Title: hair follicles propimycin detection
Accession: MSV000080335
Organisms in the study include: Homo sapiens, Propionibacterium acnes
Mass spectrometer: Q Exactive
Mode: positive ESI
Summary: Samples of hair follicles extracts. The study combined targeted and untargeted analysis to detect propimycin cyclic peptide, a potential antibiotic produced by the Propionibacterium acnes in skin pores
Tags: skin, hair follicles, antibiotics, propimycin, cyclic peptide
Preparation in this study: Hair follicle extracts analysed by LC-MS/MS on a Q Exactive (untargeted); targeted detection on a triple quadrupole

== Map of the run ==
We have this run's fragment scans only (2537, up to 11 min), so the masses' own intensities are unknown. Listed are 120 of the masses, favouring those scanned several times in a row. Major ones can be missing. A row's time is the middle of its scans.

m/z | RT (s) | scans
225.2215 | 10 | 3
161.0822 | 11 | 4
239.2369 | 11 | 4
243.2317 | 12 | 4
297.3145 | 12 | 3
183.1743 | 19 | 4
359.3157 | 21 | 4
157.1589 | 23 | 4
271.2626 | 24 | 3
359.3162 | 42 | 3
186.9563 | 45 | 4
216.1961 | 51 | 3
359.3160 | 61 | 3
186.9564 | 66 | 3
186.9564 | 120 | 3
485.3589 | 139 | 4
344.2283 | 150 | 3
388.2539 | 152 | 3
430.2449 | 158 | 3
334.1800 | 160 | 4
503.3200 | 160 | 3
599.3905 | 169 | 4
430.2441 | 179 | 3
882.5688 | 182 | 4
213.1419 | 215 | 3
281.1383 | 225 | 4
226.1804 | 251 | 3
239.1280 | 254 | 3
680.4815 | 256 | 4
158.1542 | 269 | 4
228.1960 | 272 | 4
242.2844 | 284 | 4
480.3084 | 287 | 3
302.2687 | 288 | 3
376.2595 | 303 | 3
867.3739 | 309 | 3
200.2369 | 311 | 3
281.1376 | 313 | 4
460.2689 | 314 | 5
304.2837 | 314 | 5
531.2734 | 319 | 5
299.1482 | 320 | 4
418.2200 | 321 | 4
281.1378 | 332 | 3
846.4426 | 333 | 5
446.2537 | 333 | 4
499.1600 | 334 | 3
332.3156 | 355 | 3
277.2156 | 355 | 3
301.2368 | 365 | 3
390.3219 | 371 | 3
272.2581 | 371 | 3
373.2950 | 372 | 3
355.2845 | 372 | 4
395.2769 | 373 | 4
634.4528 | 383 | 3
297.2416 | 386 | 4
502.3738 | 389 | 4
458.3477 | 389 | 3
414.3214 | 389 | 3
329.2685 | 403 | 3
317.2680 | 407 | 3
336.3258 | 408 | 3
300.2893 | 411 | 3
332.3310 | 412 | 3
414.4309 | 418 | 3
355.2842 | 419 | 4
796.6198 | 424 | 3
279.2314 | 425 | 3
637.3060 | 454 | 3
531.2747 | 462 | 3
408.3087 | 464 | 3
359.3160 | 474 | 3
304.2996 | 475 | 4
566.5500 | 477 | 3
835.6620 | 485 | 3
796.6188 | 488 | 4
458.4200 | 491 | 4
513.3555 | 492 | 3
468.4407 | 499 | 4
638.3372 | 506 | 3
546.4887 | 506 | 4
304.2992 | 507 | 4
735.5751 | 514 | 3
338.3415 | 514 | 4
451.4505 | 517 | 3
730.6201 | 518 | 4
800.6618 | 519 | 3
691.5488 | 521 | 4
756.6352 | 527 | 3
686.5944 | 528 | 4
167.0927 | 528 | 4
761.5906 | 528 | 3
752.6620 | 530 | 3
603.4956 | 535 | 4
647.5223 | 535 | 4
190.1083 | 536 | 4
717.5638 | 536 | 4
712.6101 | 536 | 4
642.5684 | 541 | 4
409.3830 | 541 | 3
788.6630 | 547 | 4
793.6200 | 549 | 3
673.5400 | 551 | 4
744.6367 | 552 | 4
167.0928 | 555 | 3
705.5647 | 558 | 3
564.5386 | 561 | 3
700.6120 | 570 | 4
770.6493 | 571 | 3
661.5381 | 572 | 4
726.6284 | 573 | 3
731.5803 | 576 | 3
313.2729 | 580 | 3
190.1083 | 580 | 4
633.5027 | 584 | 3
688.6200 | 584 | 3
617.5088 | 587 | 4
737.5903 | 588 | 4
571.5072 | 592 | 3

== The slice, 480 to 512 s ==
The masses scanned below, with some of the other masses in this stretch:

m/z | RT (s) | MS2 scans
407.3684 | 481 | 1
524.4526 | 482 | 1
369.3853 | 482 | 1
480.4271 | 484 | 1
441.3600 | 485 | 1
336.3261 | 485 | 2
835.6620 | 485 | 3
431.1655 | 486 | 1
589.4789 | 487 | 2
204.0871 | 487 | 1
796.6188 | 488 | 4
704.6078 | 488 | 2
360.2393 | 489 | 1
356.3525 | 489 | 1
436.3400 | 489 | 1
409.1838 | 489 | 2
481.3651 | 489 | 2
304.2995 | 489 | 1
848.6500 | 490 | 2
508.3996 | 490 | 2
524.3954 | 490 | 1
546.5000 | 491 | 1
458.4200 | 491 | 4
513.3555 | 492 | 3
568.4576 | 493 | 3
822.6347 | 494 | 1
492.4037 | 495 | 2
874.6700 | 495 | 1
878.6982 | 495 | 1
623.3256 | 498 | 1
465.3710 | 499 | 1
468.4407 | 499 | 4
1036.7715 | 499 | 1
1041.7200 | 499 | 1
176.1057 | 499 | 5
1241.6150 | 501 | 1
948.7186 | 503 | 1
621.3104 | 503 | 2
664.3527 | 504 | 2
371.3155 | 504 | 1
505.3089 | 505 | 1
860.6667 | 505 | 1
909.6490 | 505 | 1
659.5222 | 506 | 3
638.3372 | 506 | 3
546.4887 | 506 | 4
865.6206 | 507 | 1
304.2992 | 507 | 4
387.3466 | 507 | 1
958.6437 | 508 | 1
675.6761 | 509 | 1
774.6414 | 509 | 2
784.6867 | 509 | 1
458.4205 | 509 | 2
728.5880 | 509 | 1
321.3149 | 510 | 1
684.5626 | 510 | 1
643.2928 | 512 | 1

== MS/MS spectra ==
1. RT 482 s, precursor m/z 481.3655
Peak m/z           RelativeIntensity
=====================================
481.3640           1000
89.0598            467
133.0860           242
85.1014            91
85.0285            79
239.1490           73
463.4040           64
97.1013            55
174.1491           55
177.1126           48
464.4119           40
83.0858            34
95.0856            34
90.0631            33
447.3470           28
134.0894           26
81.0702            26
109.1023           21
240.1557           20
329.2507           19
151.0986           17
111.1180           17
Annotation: Ion formula probably C30H50NaO3+. This ion alone may not settle the call. (p = 0.66).
Annotated peaks: 81.0702 = C6H9+ | 83.0858 = C6H11+ | 85.0285 = C4H5O2+ | 85.1014 = C6H13+ | 95.0856 = C7H11+ | 97.1013 = C7H13+ | 481.3640 = C30H50NaO3+ precursor

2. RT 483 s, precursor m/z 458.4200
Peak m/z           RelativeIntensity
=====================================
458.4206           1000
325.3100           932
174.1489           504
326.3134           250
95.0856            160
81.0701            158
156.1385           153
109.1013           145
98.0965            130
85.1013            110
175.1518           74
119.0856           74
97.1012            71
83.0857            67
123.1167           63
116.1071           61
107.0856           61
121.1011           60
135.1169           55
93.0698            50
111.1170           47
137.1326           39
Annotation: Composition C27H56NO4+; not identified further. (p = 0.97).
Annotated peaks: 81.0701 = C6H9+ | 83.0857 = C6H11+ | 85.1013 = C6H13+ | 93.0698 = C7H9+ | 95.0856 = C7H11+ | 97.1012 = C7H13+ | 98.0965 = C6H12N+ | 107.0856 = C8H11+ | 109.1013 = C8H13+ | 111.1170 = C8H15+ | 116.1071 = C6H14NO+ | 119.0856 = C9H11+ | 137.1326 = C10H17+ | 156.1385 = C9H18NO+ | 174.1489 = C9H20NO2+ | 325.3100 = C21H41O2+ | 458.4206 = C27H56NO4+ precursor

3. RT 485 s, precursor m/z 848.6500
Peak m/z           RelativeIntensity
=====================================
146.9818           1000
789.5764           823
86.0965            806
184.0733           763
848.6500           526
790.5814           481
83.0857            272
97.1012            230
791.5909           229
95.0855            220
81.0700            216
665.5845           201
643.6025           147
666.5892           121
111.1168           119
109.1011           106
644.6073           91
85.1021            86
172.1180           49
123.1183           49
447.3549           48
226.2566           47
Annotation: Ion formula probably C48H92NNaO7P+. (p = 0.68).
Annotated peaks: 81.0700 = C6H9+ | 83.0857 = C6H11+ | 85.1021 = C6H13+ | 86.0965 = C5H12N+ | 95.0855 = C7H11+ | 97.1012 = C7H13+ | 109.1011 = C8H13+ | 111.1168 = C8H15+ | 146.9818 = C2H5NaO4P+ | 666.5892 = C39H82NNaO3P+ | 789.5764 = C45H83NaO7P+ | 790.5814 = C45H84NaO7P+• | 791.5909 = C45H85NaO7P+ | 848.6500 = C48H92NNaO7P+ precursor

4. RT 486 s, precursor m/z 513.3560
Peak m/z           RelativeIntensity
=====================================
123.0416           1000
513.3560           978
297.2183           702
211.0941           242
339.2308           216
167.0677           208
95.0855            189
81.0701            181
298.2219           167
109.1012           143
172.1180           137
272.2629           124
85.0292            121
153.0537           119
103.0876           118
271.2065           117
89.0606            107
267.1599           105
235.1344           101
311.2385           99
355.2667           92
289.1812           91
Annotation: Ion formula probably C30H50NaO5+. (p = 0.65).
Annotated peaks: 81.0701 = C6H9+ | 85.0292 = C4H5O2+ | 95.0855 = C7H11+ | 109.1012 = C8H13+ | 123.0416 = C5H8NaO2+ | 153.0537 = C8H9O3+ | 167.0677 = C7H12NaO3+ | 211.0941 = C9H16NaO4+ | 267.1599 = C15H23O4+ | 271.2065 = C19H27O+ | 289.1812 = C18H25O3+ | 297.2183 = C19H30NaO+ | 311.2385 = C22H31O+ | 339.2308 = C21H32NaO2+ | 513.3560 = C30H50NaO5+ precursor

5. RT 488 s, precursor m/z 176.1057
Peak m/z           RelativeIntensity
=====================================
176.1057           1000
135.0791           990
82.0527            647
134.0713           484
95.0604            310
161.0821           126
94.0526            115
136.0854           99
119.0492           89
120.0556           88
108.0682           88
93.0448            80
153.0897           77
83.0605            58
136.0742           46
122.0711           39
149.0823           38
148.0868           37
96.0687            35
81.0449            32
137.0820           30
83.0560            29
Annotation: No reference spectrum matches. No formula scored well.

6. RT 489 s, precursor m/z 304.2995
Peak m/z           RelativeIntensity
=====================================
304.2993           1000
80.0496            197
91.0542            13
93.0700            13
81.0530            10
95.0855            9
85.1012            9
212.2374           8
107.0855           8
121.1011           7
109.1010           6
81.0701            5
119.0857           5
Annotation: Composition C21H38N+; not identified further. (p = 1.00). Class: Pyridines and derivatives.
Annotated peaks: 80.0496 = C5H6N+ | 85.1012 = C6H13+ | 91.0542 = C7H7+ | 93.0700 = C7H9+ | 95.0855 = C7H11+ | 212.2374 = C14H30N+ | 304.2993 = C21H38N+ precursor

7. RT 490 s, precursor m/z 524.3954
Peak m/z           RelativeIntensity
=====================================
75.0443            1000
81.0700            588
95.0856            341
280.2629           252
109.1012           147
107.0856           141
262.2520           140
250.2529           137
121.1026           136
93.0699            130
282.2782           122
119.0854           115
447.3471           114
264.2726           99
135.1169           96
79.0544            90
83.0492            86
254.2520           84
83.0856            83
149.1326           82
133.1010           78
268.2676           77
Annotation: Ion formula probably C30H54NO6+. This ion alone may not settle the call. (p = 0.71).
Annotated peaks: 75.0443 = C3H7O2+ | 79.0544 = C6H7+ | 81.0700 = C6H9+ | 83.0492 = C5H7O+ | 83.0856 = C6H11+ | 93.0699 = C7H9+ | 95.0856 = C7H11+ | 107.0856 = C8H11+ | 109.1012 = C8H13+ | 119.0854 = C9H11+ | 133.1010 = C10H13+ | 149.1326 = C11H17+ | 250.2529 = C17H32N+ | 262.2520 = C18H32N+ | 280.2629 = C18H34NO+ | 282.2782 = C18H36NO+ | 447.3471 = C28H47O4+

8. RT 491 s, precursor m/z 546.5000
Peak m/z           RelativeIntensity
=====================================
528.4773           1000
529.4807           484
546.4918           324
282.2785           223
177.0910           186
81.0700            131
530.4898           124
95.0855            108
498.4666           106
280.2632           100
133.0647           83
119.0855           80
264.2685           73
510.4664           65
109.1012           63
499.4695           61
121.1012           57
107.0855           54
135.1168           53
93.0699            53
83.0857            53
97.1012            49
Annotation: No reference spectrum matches. No formula scored well. Small ions: 119.0855 C9H11+, 109.1012 C8H13+, 107.0855 C8H11+, 95.0855 C7H11+, 93.0699 C7H9+, 83.0857 C6H11+, 81.0700 C6H9+.

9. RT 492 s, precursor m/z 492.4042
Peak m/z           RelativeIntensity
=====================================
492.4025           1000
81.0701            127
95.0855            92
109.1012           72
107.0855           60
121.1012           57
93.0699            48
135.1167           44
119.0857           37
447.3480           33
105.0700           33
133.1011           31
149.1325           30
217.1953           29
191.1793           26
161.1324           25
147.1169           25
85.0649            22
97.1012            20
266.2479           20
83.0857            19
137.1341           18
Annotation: C30H54NO4+; most likely C30H50O4 as [M+NH4]+. No structure assigned. (p = 0.80). Class: Prenol lipids.
Possible structures for C30H50O4 [M+NH4]+ (probability): eichlerianic acid, C=C(C)C1CCC2(C)C(CCC3C(C4(C)CCC(C(C)(C)O)O4)CCC32C)C1(C)CCC(=O)O 34% | CC(C)=CCCC(C)=CCCC(C)=CCCC=C(C)CC=CC1(C)CCC(C(C)(C)OO)OO1 5% | C=C(C)C(=O)CCC(C)(O)C1CCC2(C)C1C(O)CC1C3(C)CCC(O)C(C)(C)C3CCC12C 5% | none of these 56%
Annotated peaks: 81.0701 = C6H9+ | 83.0857 = C6H11+ | 85.0649 = C5H9O+ | 93.0699 = C7H9+ | 95.0855 = C7H11+ | 97.1012 = C7H13+ | 105.0700 = C8H9+ | 107.0855 = C8H11+ | 109.1012 = C8H13+ | 119.0857 = C9H11+ | 133.1011 = C10H13+ | 147.1169 = C11H15+ | 149.1325 = C11H17+ | 161.1324 = C12H17+ | 191.1793 = C14H23+ | 217.1953 = C16H25+ | 266.2479 = C17H32NO+ | 447.3480 = C28H47O4+ | 492.4025 = C30H54NO4+ precursor

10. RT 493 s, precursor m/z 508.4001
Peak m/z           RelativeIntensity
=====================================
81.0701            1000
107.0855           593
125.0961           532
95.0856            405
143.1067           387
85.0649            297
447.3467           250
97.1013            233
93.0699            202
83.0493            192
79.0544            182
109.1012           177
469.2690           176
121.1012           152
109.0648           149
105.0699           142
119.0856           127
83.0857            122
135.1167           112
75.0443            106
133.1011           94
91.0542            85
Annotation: C30H54NO5+; most likely C30H50O5 as [M+NH4]+. No structure assigned. (p = 0.71).
Annotated peaks: 75.0443 = C3H7O2+ | 79.0544 = C6H7+ | 81.0701 = C6H9+ | 83.0493 = C5H7O+ | 83.0857 = C6H11+ | 85.0649 = C5H9O+ | 91.0542 = C7H7+ | 93.0699 = C7H9+ | 95.0856 = C7H11+ | 97.1013 = C7H13+ | 105.0699 = C8H9+ | 107.0855 = C8H11+ | 109.0648 = C7H9O+ | 109.1012 = C8H13+ | 119.0856 = C9H11+ | 125.0961 = C8H13O+ | 133.1011 = C10H13+ | 143.1067 = C8H15O2+ | 447.3467 = C28H47O4+

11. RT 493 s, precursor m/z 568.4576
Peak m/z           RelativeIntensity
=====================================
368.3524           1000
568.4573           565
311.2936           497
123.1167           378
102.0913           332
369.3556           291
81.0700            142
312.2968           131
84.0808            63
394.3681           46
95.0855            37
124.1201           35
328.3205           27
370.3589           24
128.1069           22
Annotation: C33H62NO6+; most likely C33H61NO6 as [M+H]+. No structure assigned. (p = 0.96).
Possible structures for C33H61NO6 [M+H]+ (probability): CCCCCCCCCCCCCCCCCC(=O)OCCN1C(C)(C)CC(OC(=O)CCC(=O)O)CC1(C)C (in silico) 22% | none of these 78%
Annotated peaks: 81.0700 = C6H9+ | 84.0808 = C5H10N+ | 102.0913 = C5H12NO+ | 311.2936 = C20H39O2+ | 368.3524 = C23H46NO2+ | 394.3681 = C25H48NO2+ | 568.4573 = C33H62NO6+ precursor

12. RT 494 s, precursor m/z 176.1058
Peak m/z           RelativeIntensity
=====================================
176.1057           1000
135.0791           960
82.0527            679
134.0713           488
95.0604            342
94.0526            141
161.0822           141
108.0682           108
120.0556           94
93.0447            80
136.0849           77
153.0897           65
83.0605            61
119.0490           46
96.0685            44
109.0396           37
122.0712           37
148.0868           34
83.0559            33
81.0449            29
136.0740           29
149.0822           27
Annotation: Ion formula probably C11H14NO+. The call may need more than this one scan.

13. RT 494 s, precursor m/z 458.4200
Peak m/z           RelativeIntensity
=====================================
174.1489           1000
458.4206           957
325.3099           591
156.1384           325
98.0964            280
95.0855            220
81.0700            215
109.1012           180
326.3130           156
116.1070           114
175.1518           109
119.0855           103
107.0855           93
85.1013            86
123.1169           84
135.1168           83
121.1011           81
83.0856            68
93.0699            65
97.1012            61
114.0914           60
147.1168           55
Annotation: Composition C27H56NO4+; not identified further. (p = 0.97).
Annotated peaks: 81.0700 = C6H9+ | 83.0856 = C6H11+ | 85.1013 = C6H13+ | 93.0699 = C7H9+ | 95.0855 = C7H11+ | 97.1012 = C7H13+ | 98.0964 = C6H12N+ | 107.0855 = C8H11+ | 109.1012 = C8H13+ | 114.0914 = C6H12NO+ | 116.1070 = C6H14NO+ | 119.0855 = C9H11+ | 147.1168 = C11H15+ | 156.1384 = C9H18NO+ | 174.1489 = C9H20NO2+ | 325.3099 = C21H41O2+ | 458.4206 = C27H56NO4+ precursor

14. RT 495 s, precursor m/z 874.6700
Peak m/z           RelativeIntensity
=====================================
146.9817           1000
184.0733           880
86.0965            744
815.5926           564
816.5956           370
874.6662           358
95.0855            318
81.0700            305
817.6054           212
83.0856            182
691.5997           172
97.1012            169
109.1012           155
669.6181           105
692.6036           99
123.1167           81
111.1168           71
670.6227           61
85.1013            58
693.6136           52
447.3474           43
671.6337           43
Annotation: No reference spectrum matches. No formula scored well. Small ions: 111.1168 C8H15+, 109.1012 C8H13+, 97.1012 C7H13+, 95.0855 C7H11+, 86.0965 C5H12N+, 85.1013 C6H13+, 83.0856 C6H11+, 81.0700 C6H9+.

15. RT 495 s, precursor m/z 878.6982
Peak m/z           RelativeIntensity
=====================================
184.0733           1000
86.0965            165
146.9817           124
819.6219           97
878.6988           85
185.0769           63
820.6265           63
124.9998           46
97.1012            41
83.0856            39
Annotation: [M+H]+ of PC O-44:5, C52H96NO7P. This scan alone may not settle the call. (p = 0.91).
Annotated peaks: 86.0965 = C5H12N+ | 97.1012 = C7H13+ | 124.9998 = C2H6O4P+ | 184.0733 = C5H15NO4P+ | 819.6219 = C49H88O7P+ | 878.6988 = C52H97NO7P+ precursor

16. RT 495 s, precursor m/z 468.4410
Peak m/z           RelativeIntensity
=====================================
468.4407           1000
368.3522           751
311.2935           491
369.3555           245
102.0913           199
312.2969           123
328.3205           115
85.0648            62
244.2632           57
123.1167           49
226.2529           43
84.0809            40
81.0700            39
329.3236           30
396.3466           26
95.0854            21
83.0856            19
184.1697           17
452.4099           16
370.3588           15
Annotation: Tentatively CCCCCCCCCCCCCCCCCC(=O)OCCN1C(C)(C)CC(O)CC1(C)C or a related isomer (C29H57NO3, [M+H]+). (p = 0.62).
Annotated peaks: 81.0700 = C6H9+ | 84.0809 = C5H10N+ | 85.0648 = C5H9O+ | 102.0913 = C5H12NO+ | 226.2529 = C15H32N+ | 244.2632 = C15H34NO+ | 311.2935 = C20H39O2+ | 328.3205 = C20H42NO2+ | 368.3522 = C23H46NO2+ | 468.4407 = C29H58NO3+ precursor

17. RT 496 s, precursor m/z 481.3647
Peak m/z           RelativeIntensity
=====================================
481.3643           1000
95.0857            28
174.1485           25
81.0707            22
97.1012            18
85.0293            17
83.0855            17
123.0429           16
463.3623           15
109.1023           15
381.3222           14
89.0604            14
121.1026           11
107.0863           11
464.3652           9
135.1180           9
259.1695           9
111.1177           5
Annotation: Ion formula probably C30H50NaO3+. (p = 0.69).
Annotated peaks: 81.0707 = C6H9+ | 83.0855 = C6H11+ | 85.0293 = C4H5O2+ | 95.0857 = C7H11+ | 97.1012 = C7H13+ | 107.0863 = C8H11+ | 111.1177 = C8H15+ | 259.1695 = C17H23O2+ | 464.3652 = C30H49NaO2+• | 481.3643 = C30H50NaO3+ precursor

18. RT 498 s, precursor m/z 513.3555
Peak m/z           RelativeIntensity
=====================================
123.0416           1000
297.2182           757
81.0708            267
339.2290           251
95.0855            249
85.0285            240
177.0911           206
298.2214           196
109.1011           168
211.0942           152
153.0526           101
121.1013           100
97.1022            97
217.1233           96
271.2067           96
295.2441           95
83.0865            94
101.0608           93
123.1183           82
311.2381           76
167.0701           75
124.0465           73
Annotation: Comes out with scan 10, and the two masses fit one molecule, C30H50O5, as [M+NH4]+ there and [M+Na]+ here. So this ion is probably C30H50NaO5+.
Annotated peaks: 81.0708 = C6H9+ | 83.0865 = C6H11+ | 85.0285 = C4H5O2+ | 95.0855 = C7H11+ | 97.1022 = C7H13+ | 109.1011 = C8H13+ | 123.0416 = C5H8NaO2+ | 153.0526 = C6H10NaO3+ | 167.0701 = C9H11O3+ | 177.0911 = C11H13O2+ | 211.0942 = C9H16NaO4+ | 217.1233 = C14H17O2+ | 271.2067 = C19H27O+ | 297.2182 = C19H30NaO+ | 311.2381 = C22H31O+ | 339.2290 = C21H32NaO2+

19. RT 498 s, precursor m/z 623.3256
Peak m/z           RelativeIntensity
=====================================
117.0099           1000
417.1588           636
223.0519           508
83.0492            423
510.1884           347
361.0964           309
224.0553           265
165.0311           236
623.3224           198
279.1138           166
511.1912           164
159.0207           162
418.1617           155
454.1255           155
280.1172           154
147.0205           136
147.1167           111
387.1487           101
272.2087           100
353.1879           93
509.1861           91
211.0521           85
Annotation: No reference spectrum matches. No formula scored well. Small ions: 147.1167 C11H15+, 83.0492 C5H7O+.

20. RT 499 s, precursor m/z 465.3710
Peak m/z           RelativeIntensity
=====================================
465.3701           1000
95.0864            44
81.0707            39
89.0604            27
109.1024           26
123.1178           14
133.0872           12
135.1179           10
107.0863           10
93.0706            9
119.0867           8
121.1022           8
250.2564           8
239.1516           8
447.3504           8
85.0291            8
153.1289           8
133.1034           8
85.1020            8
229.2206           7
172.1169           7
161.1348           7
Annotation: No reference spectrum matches. No formula scored well. Small ions: 107.0863 C8H11+, 95.0864 C7H11+, 93.0706 C7H9+, 89.0604 C4H9O2+, 85.1020 C6H13+, 85.0291 C4H5O2+, 81.0707 C6H9+. Commonly read as 89.0604 (polyethylene glycol unit), though other structures fit.

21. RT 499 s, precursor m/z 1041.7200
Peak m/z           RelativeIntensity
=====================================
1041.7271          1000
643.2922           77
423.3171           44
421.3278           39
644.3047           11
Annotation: Ion formula probably C52H106NaO18+. This ion alone may not settle the call.

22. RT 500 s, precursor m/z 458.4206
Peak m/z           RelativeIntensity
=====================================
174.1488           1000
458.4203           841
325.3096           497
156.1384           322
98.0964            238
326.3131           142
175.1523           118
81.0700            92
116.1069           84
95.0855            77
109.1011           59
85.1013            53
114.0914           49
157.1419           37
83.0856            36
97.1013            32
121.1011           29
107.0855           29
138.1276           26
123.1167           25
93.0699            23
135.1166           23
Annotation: C27H56NO4+; most likely C27H55NO4 as [M+H]+. No structure assigned. (p = 0.97).
Annotated peaks: 81.0700 = C6H9+ | 85.1013 = C6H13+ | 95.0855 = C7H11+ | 98.0964 = C6H12N+ | 109.1011 = C8H13+ | 114.0914 = C6H12NO+ | 116.1069 = C6H14NO+ | 156.1384 = C9H18NO+ | 174.1488 = C9H20NO2+ | 325.3096 = C21H41O2+ | 458.4203 = C27H56NO4+ precursor

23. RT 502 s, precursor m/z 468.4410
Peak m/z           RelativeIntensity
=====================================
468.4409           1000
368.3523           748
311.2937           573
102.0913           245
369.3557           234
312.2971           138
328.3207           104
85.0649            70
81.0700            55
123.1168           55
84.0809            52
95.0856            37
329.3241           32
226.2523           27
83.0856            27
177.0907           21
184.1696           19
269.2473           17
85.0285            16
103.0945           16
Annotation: Tentatively CCCCCCCCCCCCCCCCCC(=O)OCCN1C(C)(C)CC(O)CC1(C)C or a related isomer (C29H57NO3, [M+H]+). (p = 0.61).
Annotated peaks: 81.0700 = C6H9+ | 84.0809 = C5H10N+ | 85.0649 = C5H9O+ | 95.0856 = C7H11+ | 102.0913 = C5H12NO+ | 311.2937 = C20H39O2+ | 328.3207 = C20H42NO2+ | 368.3523 = C23H46NO2+ | 468.4409 = C29H58NO3+ precursor

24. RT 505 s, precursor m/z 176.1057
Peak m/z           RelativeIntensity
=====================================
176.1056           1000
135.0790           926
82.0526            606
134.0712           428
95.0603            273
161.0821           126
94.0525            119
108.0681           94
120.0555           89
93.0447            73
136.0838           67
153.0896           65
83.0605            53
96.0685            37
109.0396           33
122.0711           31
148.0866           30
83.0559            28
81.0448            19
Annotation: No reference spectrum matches. No formula scored well. Small ions: 134.0712 C7H8N3+, 120.0555 C6H6N3+.

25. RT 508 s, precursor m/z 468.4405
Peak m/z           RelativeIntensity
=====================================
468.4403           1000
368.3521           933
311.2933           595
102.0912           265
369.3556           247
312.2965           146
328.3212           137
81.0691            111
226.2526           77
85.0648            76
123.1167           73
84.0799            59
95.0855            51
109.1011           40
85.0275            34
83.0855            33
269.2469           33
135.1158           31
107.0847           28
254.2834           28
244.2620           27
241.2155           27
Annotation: Tentatively CCCCCCCCCCCCCCCCCC(=O)OCCN1C(C)(C)CC(O)CC1(C)C or a related isomer (C29H57NO3, [M+H]+). (p = 0.60).
Annotated peaks: 81.0691 = C6H9+ | 84.0799 = C5H10N+ | 85.0648 = C5H9O+ | 95.0855 = C7H11+ | 102.0912 = C5H12NO+ | 109.1011 = C8H13+ | 226.2526 = C15H32N+ | 311.2933 = C20H39O2+ | 328.3212 = C20H42NO2+ | 368.3521 = C23H46NO2+ | 468.4403 = C29H58NO3+ precursor

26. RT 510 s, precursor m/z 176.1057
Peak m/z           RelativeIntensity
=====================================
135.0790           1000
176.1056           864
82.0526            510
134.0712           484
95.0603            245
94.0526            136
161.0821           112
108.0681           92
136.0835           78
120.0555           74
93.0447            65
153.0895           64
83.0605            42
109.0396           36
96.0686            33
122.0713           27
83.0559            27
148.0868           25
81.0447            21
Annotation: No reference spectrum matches. No formula scored well. Small ions: 134.0712 C7H8N3+, 120.0555 C6H6N3+.

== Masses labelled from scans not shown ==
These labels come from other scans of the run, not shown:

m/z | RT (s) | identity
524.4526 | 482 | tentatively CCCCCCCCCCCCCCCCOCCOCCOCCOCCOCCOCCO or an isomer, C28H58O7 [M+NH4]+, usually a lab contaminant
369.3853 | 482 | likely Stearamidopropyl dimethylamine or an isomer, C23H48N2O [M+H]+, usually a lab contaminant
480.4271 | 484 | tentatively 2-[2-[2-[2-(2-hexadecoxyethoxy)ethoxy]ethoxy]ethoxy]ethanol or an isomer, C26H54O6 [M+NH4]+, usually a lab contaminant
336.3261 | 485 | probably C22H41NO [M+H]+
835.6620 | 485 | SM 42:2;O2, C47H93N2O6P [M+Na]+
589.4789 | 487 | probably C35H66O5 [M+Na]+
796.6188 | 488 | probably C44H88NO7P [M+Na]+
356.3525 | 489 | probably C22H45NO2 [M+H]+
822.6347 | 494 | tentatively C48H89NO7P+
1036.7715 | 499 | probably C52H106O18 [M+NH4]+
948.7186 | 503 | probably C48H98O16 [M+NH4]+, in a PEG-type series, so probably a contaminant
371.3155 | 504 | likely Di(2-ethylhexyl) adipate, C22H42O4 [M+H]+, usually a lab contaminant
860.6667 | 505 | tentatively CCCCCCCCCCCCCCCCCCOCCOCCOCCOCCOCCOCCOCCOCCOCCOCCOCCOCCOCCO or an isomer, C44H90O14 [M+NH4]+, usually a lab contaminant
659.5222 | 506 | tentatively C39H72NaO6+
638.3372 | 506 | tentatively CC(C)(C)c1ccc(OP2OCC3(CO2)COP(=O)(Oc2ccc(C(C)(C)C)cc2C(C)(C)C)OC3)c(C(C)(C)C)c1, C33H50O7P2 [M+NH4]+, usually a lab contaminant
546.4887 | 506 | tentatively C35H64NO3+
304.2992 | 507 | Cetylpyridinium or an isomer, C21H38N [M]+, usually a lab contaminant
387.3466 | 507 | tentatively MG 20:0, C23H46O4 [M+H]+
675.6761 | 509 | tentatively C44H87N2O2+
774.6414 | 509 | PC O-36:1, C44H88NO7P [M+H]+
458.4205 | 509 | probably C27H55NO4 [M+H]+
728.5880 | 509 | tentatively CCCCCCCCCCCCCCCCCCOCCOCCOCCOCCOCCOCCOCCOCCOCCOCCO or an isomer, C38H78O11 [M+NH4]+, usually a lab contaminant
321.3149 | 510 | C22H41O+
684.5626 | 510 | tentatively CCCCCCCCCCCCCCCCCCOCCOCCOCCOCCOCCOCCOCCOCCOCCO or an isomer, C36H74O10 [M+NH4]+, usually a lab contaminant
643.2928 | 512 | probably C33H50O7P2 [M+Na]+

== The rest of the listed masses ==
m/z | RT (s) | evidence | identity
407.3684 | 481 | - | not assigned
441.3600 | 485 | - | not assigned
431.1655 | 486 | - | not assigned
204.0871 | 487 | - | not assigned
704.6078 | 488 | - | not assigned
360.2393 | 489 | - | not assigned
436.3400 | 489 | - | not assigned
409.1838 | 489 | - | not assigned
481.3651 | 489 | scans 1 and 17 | tentatively C30H50NaO3+
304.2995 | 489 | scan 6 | C21H38N+
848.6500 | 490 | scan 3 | tentatively C48H92NNaO7P+
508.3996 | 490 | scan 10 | probably C30H50O5 [M+NH4]+
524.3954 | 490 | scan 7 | tentatively C30H54NO6+
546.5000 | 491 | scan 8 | not assigned
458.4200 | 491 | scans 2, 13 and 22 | probably C27H55NO4 [M+H]+
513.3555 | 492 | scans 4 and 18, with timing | probably [M+Na]+ of the molecule that gives 508.3996 (C30H50O5)
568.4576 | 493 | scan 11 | probably C33H61NO6 [M+H]+
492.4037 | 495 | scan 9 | probably C30H50O4 [M+NH4]+
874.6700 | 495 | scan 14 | not assigned
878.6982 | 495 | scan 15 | likely PC O-44:5, C52H96NO7P [M+H]+
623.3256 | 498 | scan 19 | not assigned
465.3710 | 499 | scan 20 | not assigned
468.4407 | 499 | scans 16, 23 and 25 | tentatively CCCCCCCCCCCCCCCCCC(=O)OCCN1C(C)(C)CC(O)CC1(C)C or an isomer, C29H57NO3 [M+H]+, usually a lab contaminant
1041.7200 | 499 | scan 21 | tentatively C52H106NaO18+
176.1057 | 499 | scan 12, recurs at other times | tentatively C11H14NO+ (perhaps background, or a peak's tail)
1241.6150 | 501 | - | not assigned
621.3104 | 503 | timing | probably [M+H]+ of the molecule that gives 638.3372 (C33H50O7P2), usually a lab contaminant
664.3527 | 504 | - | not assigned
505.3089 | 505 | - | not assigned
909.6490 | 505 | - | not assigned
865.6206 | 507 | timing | probably [M+Na]+ of the molecule that gives 860.6667 (C44H90O14), usually a lab contaminant
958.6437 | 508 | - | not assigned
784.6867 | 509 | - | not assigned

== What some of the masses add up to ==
- At 490 s, 2 masses probably come from one molecule, C30H50O5: 508.3996 [M+NH4]+ and 513.3555 [M+Na]+.
- At 505 s, 2 masses probably come from one molecule, tentatively CCCCCCCCCCCCCCCCCCOCCOCCOCCOCCOCCOCCOCCOCCOCCOCCOCCOCCOCCO or an isomer (C44H90O14), usually a lab contaminant: 860.6667 [M+NH4]+ and 865.6206 [M+Na]+.
- At 506 s, 2 masses probably come from one molecule, tentatively CC(C)(C)c1ccc(OP2OCC3(CO2)COP(=O)(Oc2ccc(C(C)(C)C)cc2C(C)(C)C)OC3)c(C(C)(C)C)c1 (C33H50O7P2), usually a lab contaminant: 638.3372 [M+NH4]+ and 621.3104 [M+H]+.